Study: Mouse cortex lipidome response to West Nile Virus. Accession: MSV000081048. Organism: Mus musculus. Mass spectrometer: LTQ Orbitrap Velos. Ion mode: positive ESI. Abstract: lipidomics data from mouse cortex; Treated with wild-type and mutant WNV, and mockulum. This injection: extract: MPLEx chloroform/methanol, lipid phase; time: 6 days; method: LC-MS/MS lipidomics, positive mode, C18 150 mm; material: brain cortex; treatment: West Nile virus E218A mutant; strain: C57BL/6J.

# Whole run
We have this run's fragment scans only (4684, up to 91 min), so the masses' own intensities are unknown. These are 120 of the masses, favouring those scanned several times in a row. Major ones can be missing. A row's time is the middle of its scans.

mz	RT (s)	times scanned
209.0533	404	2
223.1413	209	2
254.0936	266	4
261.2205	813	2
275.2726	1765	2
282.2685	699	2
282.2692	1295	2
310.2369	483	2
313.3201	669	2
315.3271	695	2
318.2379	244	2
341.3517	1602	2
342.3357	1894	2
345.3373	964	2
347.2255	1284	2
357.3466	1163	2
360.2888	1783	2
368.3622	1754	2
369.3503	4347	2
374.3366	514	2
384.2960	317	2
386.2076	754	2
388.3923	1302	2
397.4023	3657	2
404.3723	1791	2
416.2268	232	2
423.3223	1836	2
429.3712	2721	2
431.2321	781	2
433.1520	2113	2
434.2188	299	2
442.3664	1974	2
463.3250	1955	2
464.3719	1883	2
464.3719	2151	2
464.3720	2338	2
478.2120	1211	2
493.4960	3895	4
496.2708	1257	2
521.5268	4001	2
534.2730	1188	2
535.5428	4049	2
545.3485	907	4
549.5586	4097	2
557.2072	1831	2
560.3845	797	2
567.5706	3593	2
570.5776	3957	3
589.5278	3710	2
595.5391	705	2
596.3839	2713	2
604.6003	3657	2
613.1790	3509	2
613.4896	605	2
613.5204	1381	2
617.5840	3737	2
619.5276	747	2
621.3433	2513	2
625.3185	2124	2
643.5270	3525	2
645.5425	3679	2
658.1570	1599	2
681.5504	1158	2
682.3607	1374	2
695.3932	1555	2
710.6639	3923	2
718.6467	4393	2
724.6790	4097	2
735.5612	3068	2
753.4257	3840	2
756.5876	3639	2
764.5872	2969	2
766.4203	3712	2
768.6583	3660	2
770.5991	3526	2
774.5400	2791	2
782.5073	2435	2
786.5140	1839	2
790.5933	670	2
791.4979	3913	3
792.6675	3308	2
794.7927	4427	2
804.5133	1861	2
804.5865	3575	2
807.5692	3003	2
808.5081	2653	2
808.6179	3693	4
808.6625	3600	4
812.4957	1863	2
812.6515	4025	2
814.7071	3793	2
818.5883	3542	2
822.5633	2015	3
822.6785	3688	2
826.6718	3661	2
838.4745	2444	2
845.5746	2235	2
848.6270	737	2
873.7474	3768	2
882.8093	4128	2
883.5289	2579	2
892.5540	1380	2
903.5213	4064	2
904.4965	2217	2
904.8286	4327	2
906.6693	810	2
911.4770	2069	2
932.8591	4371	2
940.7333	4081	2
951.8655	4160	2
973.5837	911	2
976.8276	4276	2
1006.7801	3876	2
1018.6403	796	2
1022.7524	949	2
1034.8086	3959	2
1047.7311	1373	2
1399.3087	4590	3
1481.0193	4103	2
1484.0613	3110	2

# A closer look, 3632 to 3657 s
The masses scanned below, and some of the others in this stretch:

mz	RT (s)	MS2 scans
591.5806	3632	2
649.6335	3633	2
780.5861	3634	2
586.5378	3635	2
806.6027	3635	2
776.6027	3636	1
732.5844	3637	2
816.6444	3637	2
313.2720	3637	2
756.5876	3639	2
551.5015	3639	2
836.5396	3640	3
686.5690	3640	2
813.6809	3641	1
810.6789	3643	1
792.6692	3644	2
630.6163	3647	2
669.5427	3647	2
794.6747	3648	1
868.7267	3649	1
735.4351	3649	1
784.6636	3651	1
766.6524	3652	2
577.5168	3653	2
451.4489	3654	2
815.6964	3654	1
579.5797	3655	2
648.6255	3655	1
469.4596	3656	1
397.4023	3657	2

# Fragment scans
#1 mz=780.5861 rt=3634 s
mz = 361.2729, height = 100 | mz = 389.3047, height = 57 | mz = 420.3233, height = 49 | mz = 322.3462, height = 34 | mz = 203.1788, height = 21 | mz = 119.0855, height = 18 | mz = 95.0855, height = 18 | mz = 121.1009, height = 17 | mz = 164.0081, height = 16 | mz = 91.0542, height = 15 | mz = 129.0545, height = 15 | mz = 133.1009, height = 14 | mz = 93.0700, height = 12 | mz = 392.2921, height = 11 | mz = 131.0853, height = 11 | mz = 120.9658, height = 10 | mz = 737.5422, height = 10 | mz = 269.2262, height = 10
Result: Lipid PE O-40:5 (C45H82NO7P, [M+H]+); chains and positions are not fixed. Confidence 0.95.
Assigned peaks:
91.0542 C7H7+
93.0700 C7H9+
95.0855 C7H11+
119.0855 C9H11+
121.1009 C9H13+
129.0545 C6H9O3+
131.0853 C10H11+
133.1009 C10H13+
203.1788 C15H23+
269.2262 C20H29+
322.3462 C22H44N+
361.2729 C23H37O3+
389.3047 C25H41O3+
392.2921 C20H43NO4P+
420.3233 C22H47NO4P+

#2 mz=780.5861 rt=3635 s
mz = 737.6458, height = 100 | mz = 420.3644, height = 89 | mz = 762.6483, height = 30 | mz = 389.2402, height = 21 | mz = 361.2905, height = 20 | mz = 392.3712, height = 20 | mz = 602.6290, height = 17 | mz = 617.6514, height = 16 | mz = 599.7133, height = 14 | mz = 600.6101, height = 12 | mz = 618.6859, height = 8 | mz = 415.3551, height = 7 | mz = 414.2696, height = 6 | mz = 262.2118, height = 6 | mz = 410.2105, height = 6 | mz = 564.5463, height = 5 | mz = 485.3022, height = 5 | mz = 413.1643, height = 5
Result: Tentative composition C45H83NO7P+.

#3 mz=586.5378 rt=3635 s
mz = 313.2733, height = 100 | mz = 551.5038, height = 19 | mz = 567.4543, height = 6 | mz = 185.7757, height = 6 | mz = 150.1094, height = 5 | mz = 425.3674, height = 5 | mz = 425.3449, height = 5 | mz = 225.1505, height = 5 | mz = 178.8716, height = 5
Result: Fragments are those of a diacylglycerol. Mass fits DG 16:0_16:0, C35H68O5, as [M+NH4]+. The spectrum gives chain length, not branching or attachment site.
Assigned peaks:
313.2733 C19H37O3+
551.5038 C35H67O4+ (loss of H2O + NH3)

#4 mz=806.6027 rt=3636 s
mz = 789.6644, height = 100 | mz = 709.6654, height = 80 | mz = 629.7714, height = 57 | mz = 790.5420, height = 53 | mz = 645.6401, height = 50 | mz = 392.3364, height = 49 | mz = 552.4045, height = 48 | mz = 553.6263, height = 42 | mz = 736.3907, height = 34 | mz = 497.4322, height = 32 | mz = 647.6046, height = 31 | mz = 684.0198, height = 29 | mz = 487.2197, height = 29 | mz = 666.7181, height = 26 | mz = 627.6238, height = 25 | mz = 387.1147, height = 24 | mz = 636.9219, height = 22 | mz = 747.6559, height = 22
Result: Tentative composition C47H85NO7P+.

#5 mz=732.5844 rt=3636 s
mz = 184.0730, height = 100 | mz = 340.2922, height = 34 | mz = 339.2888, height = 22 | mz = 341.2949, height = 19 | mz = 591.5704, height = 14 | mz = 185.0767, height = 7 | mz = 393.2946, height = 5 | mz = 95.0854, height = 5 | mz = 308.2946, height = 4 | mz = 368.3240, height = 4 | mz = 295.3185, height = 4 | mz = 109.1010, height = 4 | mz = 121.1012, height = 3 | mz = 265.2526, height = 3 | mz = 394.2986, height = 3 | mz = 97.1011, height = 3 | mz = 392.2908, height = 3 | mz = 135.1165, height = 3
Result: Tentative composition C41H83NO7P+. Confidence 0.81.
Assigned peaks:
95.0854 C7H11+
184.0730 C5H15NO4P+
308.2946 C20H38NO+
339.2888 C21H39O3+
591.5704 C39H75O3+ (loss of C2H8NO4P)

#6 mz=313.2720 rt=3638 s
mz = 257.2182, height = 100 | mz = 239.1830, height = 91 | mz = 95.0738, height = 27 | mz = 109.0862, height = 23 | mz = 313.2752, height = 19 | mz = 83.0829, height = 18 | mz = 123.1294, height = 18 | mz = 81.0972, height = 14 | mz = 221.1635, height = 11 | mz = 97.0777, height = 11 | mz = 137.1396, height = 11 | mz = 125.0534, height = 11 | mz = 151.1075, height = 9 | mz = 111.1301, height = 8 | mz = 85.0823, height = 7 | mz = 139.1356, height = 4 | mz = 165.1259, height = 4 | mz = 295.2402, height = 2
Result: The ion is C19H37O3+. This scan alone may not settle the call. Much of the strong signal is not assigned to this ion.

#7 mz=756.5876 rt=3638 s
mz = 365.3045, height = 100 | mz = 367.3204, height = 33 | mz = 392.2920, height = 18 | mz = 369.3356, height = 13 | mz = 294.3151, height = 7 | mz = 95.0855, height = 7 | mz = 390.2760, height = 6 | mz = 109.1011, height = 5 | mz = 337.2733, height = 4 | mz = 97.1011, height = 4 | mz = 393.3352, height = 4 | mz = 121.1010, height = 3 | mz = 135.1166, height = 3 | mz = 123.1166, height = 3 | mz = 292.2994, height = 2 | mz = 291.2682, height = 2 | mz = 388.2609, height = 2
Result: Ion C43H83NO7P+, likely [M+H]+ of C43H82NO7P; structure open. Confidence 1.00.
Assigned peaks:
95.0855 C7H11+
109.1011 C8H13+
294.3151 C20H40N+
337.2733 C21H37O3+
365.3045 C23H41O3+
367.3204 C23H43O3+
369.3356 C23H45O3+
390.2760 C20H41NO4P+
392.2920 C20H43NO4P+

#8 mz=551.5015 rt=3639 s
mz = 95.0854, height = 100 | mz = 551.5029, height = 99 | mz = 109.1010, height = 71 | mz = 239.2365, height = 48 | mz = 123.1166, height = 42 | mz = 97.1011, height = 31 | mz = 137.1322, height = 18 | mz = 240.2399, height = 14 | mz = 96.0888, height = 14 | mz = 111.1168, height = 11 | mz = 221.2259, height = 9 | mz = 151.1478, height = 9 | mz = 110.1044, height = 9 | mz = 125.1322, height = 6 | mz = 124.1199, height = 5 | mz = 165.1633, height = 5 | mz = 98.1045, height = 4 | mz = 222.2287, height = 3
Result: The ion is C35H67O4+. Confidence 1.00. Class: Glycerolipids.
Assigned peaks:
95.0854 C7H11+
97.1011 C7H13+
109.1010 C8H13+
111.1168 C8H15+
123.1166 C9H15+
125.1322 C9H17+
137.1322 C10H17+
151.1478 C11H19+
165.1633 C12H21+
221.2259 C16H29+
239.2365 C16H31O+
551.5029 C35H67O4+ precursor

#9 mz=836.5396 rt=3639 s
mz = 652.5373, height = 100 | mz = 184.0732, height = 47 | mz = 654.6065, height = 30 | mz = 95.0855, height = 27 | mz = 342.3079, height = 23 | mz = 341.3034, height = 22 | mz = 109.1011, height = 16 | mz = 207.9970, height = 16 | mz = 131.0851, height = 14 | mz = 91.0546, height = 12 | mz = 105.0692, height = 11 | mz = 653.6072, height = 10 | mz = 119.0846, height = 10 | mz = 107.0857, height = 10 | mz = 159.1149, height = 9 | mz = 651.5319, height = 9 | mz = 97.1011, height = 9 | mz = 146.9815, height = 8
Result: Tentative composition C46H79NO10P+. Confidence 0.80.
Assigned peaks:
91.0546 C7H7+
95.0855 C7H11+
97.1011 C7H13+
105.0692 C8H9+
107.0857 C8H11+
109.1011 C8H13+
119.0846 C9H11+
131.0851 C10H11+
184.0732 C5H15NO4P+
341.3034 C21H41O3+
653.6072 C44H79NO2+•

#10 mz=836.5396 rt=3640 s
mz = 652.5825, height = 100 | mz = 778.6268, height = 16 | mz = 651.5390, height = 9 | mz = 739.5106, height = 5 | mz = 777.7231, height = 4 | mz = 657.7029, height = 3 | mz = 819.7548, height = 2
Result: The ion is C46H79NO10P+. This scan alone may not settle the call.

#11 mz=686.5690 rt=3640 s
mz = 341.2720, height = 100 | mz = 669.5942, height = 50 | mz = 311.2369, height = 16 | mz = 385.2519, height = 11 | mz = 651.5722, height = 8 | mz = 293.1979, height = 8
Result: Tentative composition C43H76NO5+. This scan alone may not settle the call. Confidence 0.73.
Assigned peaks:
311.2369 C22H31O+
341.2720 C23H35NO+•

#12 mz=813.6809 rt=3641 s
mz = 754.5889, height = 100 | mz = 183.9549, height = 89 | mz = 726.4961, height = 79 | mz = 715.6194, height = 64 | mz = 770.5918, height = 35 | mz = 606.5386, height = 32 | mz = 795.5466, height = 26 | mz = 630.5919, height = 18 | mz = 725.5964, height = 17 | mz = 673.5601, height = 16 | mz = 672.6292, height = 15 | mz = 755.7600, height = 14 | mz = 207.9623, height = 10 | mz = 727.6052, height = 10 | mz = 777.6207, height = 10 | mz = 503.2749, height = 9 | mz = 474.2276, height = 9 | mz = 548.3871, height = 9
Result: Tentative composition C47H94N2O6P+. This scan alone may not settle the call.

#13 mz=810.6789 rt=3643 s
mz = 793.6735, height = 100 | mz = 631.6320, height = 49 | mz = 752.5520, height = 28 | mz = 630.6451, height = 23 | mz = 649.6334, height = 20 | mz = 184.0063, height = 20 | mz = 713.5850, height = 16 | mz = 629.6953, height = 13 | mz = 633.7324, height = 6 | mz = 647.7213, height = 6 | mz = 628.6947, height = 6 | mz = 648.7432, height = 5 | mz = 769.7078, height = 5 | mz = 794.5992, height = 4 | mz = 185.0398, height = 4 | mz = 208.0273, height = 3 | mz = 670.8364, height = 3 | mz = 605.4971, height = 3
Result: Tentative composition C48H92NO8+.

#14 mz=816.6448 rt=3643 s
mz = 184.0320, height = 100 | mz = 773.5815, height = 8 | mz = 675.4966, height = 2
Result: Tentative composition C46H91NO8P+. This scan alone may not settle the call.

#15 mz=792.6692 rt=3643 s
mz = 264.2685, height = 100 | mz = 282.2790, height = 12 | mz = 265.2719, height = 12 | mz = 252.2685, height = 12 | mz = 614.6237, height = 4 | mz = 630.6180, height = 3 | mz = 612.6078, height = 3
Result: Ion C48H90NO7+, likely [M+H-H2O]+ of C48H91NO8; structure open. Confidence 0.99.
Assigned peaks:
252.2685 C17H34N+
264.2685 C18H34N+
282.2790 C18H36NO+
614.6237 C42H80NO+ (loss of C6H10O6)

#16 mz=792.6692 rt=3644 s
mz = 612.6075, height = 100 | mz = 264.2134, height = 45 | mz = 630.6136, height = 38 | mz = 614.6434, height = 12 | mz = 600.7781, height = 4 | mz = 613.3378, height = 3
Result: Likely the lipid HexCer 42:2;O2 (C48H91NO8, [M+H-H2O]+). Confidence 0.71.
Assigned peaks:
612.6075 C42H78NO+ (loss of C6H12O6)

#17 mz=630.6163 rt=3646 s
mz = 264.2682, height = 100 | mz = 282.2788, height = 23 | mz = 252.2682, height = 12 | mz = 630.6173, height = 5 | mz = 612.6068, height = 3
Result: The ion is C42H80NO2+. Confidence 1.00. Class: Sphingolipids.
Assigned peaks:
252.2682 C17H34N+
264.2682 C18H34N+
282.2788 C18H36NO+
630.6173 C42H80NO2+ precursor

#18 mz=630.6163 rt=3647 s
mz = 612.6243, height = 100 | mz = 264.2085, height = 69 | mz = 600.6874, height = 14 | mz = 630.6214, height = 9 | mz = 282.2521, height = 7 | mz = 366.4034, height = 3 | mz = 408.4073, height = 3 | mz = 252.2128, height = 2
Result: The ion is C42H80NO2+. This scan alone may not settle the call. Much of the strong signal is not assigned to this ion.

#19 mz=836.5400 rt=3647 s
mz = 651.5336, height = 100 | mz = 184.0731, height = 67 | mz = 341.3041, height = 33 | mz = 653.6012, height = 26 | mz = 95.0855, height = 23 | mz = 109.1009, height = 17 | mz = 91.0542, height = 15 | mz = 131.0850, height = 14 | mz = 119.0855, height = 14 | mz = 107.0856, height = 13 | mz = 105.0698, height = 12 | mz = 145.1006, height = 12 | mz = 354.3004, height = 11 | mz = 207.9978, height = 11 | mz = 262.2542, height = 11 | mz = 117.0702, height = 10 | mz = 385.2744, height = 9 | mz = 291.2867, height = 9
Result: [M+H]+ of PS 40:6, C46H78NO10P (rule-based lipid annotation). Only the total of carbons and double bonds is known.
Assigned peaks:
91.0542 C7H7+
95.0855 C7H11+
105.0698 C8H9+
107.0856 C8H11+
109.1009 C8H13+
117.0702 C9H9+
119.0855 C9H11+
131.0850 C10H11+
145.1006 C11H13+
341.3041 C21H41O3+
354.3004 C21H40NO3+
385.2744 C25H37O3+

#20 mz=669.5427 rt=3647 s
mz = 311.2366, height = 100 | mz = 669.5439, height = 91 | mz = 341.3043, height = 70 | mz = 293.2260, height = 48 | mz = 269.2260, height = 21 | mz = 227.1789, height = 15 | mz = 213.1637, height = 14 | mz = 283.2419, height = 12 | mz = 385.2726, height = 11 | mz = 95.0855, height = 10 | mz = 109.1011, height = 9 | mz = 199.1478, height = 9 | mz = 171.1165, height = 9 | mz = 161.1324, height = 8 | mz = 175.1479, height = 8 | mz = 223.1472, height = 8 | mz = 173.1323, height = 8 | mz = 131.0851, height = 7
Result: DG 18:0_22:6, C43H72O5, [M+H]+ (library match). Double-bond positions are not determined.
Assigned peaks:
95.0855 C7H11+
109.1011 C8H13+
131.0851 C10H11+
161.1324 C12H17+
171.1165 C13H15+
173.1323 C13H17+
175.1479 C13H19+
199.1478 C15H19+
213.1637 C16H21+
223.1472 C17H19+
227.1789 C17H23+
269.2260 C20H29+
283.2419 C21H31+
293.2260 C22H29+
311.2366 C22H31O+
341.3043 C21H41O3+
385.2726 C25H37O3+
669.5439 C43H73O5+ precursor

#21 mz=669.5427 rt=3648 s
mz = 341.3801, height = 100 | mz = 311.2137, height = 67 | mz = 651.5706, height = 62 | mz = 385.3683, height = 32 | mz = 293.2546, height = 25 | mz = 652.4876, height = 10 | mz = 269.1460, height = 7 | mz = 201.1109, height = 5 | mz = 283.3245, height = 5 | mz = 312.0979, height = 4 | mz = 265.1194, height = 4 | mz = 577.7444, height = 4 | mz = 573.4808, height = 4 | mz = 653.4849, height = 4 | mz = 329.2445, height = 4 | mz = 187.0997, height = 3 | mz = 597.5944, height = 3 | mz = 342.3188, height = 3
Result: The ion is C43H73O5+. This scan alone may not settle the call.

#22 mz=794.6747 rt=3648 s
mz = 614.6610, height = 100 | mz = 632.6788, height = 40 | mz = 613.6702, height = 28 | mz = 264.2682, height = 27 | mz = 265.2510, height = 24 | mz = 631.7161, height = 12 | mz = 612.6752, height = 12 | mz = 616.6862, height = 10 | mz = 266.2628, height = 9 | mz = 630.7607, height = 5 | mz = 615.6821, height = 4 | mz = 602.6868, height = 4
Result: A weak lead: HexCer 42:2;O2, C48H91NO8, [M+H-H2O]+. The selected precursor is its M+2 isotope peak. Confidence 0.60.

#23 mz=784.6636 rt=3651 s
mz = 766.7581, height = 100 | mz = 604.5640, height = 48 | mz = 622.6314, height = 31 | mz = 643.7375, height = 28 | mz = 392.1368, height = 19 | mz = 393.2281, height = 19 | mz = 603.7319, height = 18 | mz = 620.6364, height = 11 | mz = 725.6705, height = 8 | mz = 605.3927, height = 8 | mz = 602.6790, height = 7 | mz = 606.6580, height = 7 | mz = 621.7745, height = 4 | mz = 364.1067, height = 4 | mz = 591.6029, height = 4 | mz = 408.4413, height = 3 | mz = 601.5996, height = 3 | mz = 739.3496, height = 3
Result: Tentative composition C46H90NO8+. Much of the strong signal is not assigned to this ion.

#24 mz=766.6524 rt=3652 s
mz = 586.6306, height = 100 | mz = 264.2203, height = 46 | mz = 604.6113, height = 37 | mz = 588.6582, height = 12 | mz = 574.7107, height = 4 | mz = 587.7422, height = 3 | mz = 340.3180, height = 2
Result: A weak lead: HexCer 40:1;O2, C46H89NO8, [M+H-H2O]+. Confidence 0.59.
Assigned peaks:
586.6306 C41H80N+ (loss of C5H8O7)

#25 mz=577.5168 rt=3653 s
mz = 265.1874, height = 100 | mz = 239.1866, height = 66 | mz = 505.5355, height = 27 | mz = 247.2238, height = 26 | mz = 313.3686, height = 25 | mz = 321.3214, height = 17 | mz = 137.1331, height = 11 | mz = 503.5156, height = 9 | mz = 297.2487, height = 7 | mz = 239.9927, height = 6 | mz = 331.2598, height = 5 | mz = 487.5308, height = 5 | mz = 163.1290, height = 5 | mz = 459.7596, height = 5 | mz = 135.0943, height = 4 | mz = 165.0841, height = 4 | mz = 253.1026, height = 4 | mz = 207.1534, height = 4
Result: Tentative composition C37H69O4+.

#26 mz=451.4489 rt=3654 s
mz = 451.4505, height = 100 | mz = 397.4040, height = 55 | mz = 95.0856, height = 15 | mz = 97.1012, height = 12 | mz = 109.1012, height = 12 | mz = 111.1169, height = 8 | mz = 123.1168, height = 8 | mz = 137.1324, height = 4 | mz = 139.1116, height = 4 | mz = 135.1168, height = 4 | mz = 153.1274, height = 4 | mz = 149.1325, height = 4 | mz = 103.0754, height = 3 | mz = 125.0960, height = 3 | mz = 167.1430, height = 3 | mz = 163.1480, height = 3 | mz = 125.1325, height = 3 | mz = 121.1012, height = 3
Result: Candidate ion formulas, none certain: C30H59O2+, score 0.87. Assuming C30H59O2+: fragments: 397.4040 C26H53O2+, 167.1430 C11H19O+, 163.1480 C12H19+, 153.1274 C10H17O+, 149.1325 C11H17+, 139.1116 C9H15O+, 137.1324 C10H17+, 135.1168 C10H15+, 125.1325 C9H17+, 125.0960 C8H13O+, 123.1168 C9H15+, 121.1012 C9H13+, 111.1169 C8H15+, 109.1012 C8H13+, 103.0754 C5H11O2+, 97.1012 C7H13+, 95.0856 C7H11+.

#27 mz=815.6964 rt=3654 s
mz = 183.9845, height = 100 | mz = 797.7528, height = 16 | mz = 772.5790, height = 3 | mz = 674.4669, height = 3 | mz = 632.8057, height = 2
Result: Tentative composition C47H96N2O6P+. Much of the strong signal is not assigned to this ion.

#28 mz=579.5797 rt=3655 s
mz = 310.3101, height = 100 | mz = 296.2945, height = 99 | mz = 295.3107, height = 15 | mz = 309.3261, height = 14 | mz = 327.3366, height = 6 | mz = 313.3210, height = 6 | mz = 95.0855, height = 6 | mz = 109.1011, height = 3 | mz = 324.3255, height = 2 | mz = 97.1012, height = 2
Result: [M+H]+ of C37H74N2O2; probably N-[2-(heptadecanoylamino)ethyl]octadecanamide, CCCCCCCCCCCCCCCCCC(=O)NCCNC(=O)CCCCCCCCCCCCCCCC or a near isomer. Confidence 0.74.
Assigned peaks:
95.0855 C7H11+
295.3107 C19H39N2+
296.2945 C19H38NO+
309.3261 C20H41N2+
310.3101 C20H40NO+
313.3210 C19H41N2O+
327.3366 C20H43N2O+

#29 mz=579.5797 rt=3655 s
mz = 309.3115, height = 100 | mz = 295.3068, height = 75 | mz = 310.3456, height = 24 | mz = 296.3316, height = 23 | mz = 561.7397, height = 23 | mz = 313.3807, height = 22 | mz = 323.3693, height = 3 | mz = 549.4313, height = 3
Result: The ion is C37H75N2O2+. This scan alone may not settle the call. Much of the strong signal is not assigned to this ion.

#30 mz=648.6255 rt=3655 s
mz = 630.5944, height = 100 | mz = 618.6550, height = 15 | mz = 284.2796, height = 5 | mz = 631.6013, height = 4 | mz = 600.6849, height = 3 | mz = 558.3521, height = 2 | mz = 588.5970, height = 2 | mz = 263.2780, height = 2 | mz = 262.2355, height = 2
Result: Tentative composition C42H82NO3+. Confidence 0.54.
Assigned peaks:
630.5944 C42H78O3+•

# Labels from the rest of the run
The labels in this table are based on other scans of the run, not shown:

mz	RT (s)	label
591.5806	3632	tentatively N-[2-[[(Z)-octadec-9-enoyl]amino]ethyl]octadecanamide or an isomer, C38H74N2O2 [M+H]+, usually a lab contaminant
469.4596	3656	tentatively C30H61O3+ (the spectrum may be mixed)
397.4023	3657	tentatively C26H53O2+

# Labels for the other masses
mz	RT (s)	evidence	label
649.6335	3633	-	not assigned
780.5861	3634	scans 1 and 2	PE O-40:5, C45H82NO7P [M+H]+
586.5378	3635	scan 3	DG 16:0_16:0, C35H68O5 [M+NH4]+
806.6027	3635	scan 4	tentatively C47H85NO7P+
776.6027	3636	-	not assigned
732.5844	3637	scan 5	tentatively C41H83NO7P+
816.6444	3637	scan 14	tentatively C46H91NO8P+
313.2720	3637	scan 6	probably C19H37O3+ (the spectrum may be mixed)
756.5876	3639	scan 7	probably C43H82NO7P [M+H]+
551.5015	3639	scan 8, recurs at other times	C35H67O4+ (perhaps background, or a peak's tail)
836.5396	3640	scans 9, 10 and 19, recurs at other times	PS 40:6, C46H78NO10P [M+H]+ (perhaps background, or a peak's tail)
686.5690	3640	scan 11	tentatively C43H76NO5+
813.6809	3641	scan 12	tentatively C47H94N2O6P+
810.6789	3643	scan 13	tentatively C48H92NO8+
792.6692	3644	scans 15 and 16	likely HexCer 42:2;O2, C48H91NO8 [M+H-H2O]+
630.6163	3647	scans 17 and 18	C42H80NO2+
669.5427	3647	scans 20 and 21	putatively DG 18:0_22:6, C43H72O5 [M+H]+
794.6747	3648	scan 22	perhaps an isotope peak of C48H90NO7+
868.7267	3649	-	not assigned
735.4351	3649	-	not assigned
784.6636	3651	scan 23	tentatively C46H90NO8+ (the spectrum may be mixed)
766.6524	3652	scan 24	tentatively HexCer 40:1;O2, C46H89NO8 [M+H-H2O]+
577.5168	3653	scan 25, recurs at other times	tentatively C37H69O4+ (perhaps background, or a peak's tail)
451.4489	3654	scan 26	not assigned
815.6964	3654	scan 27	tentatively C47H96N2O6P+ (the spectrum may be mixed)
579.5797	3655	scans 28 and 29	likely N-[2-(heptadecanoylamino)ethyl]octadecanamide or an isomer, C37H74N2O2 [M+H]+, usually a lab contaminant
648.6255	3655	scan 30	tentatively C42H82NO3+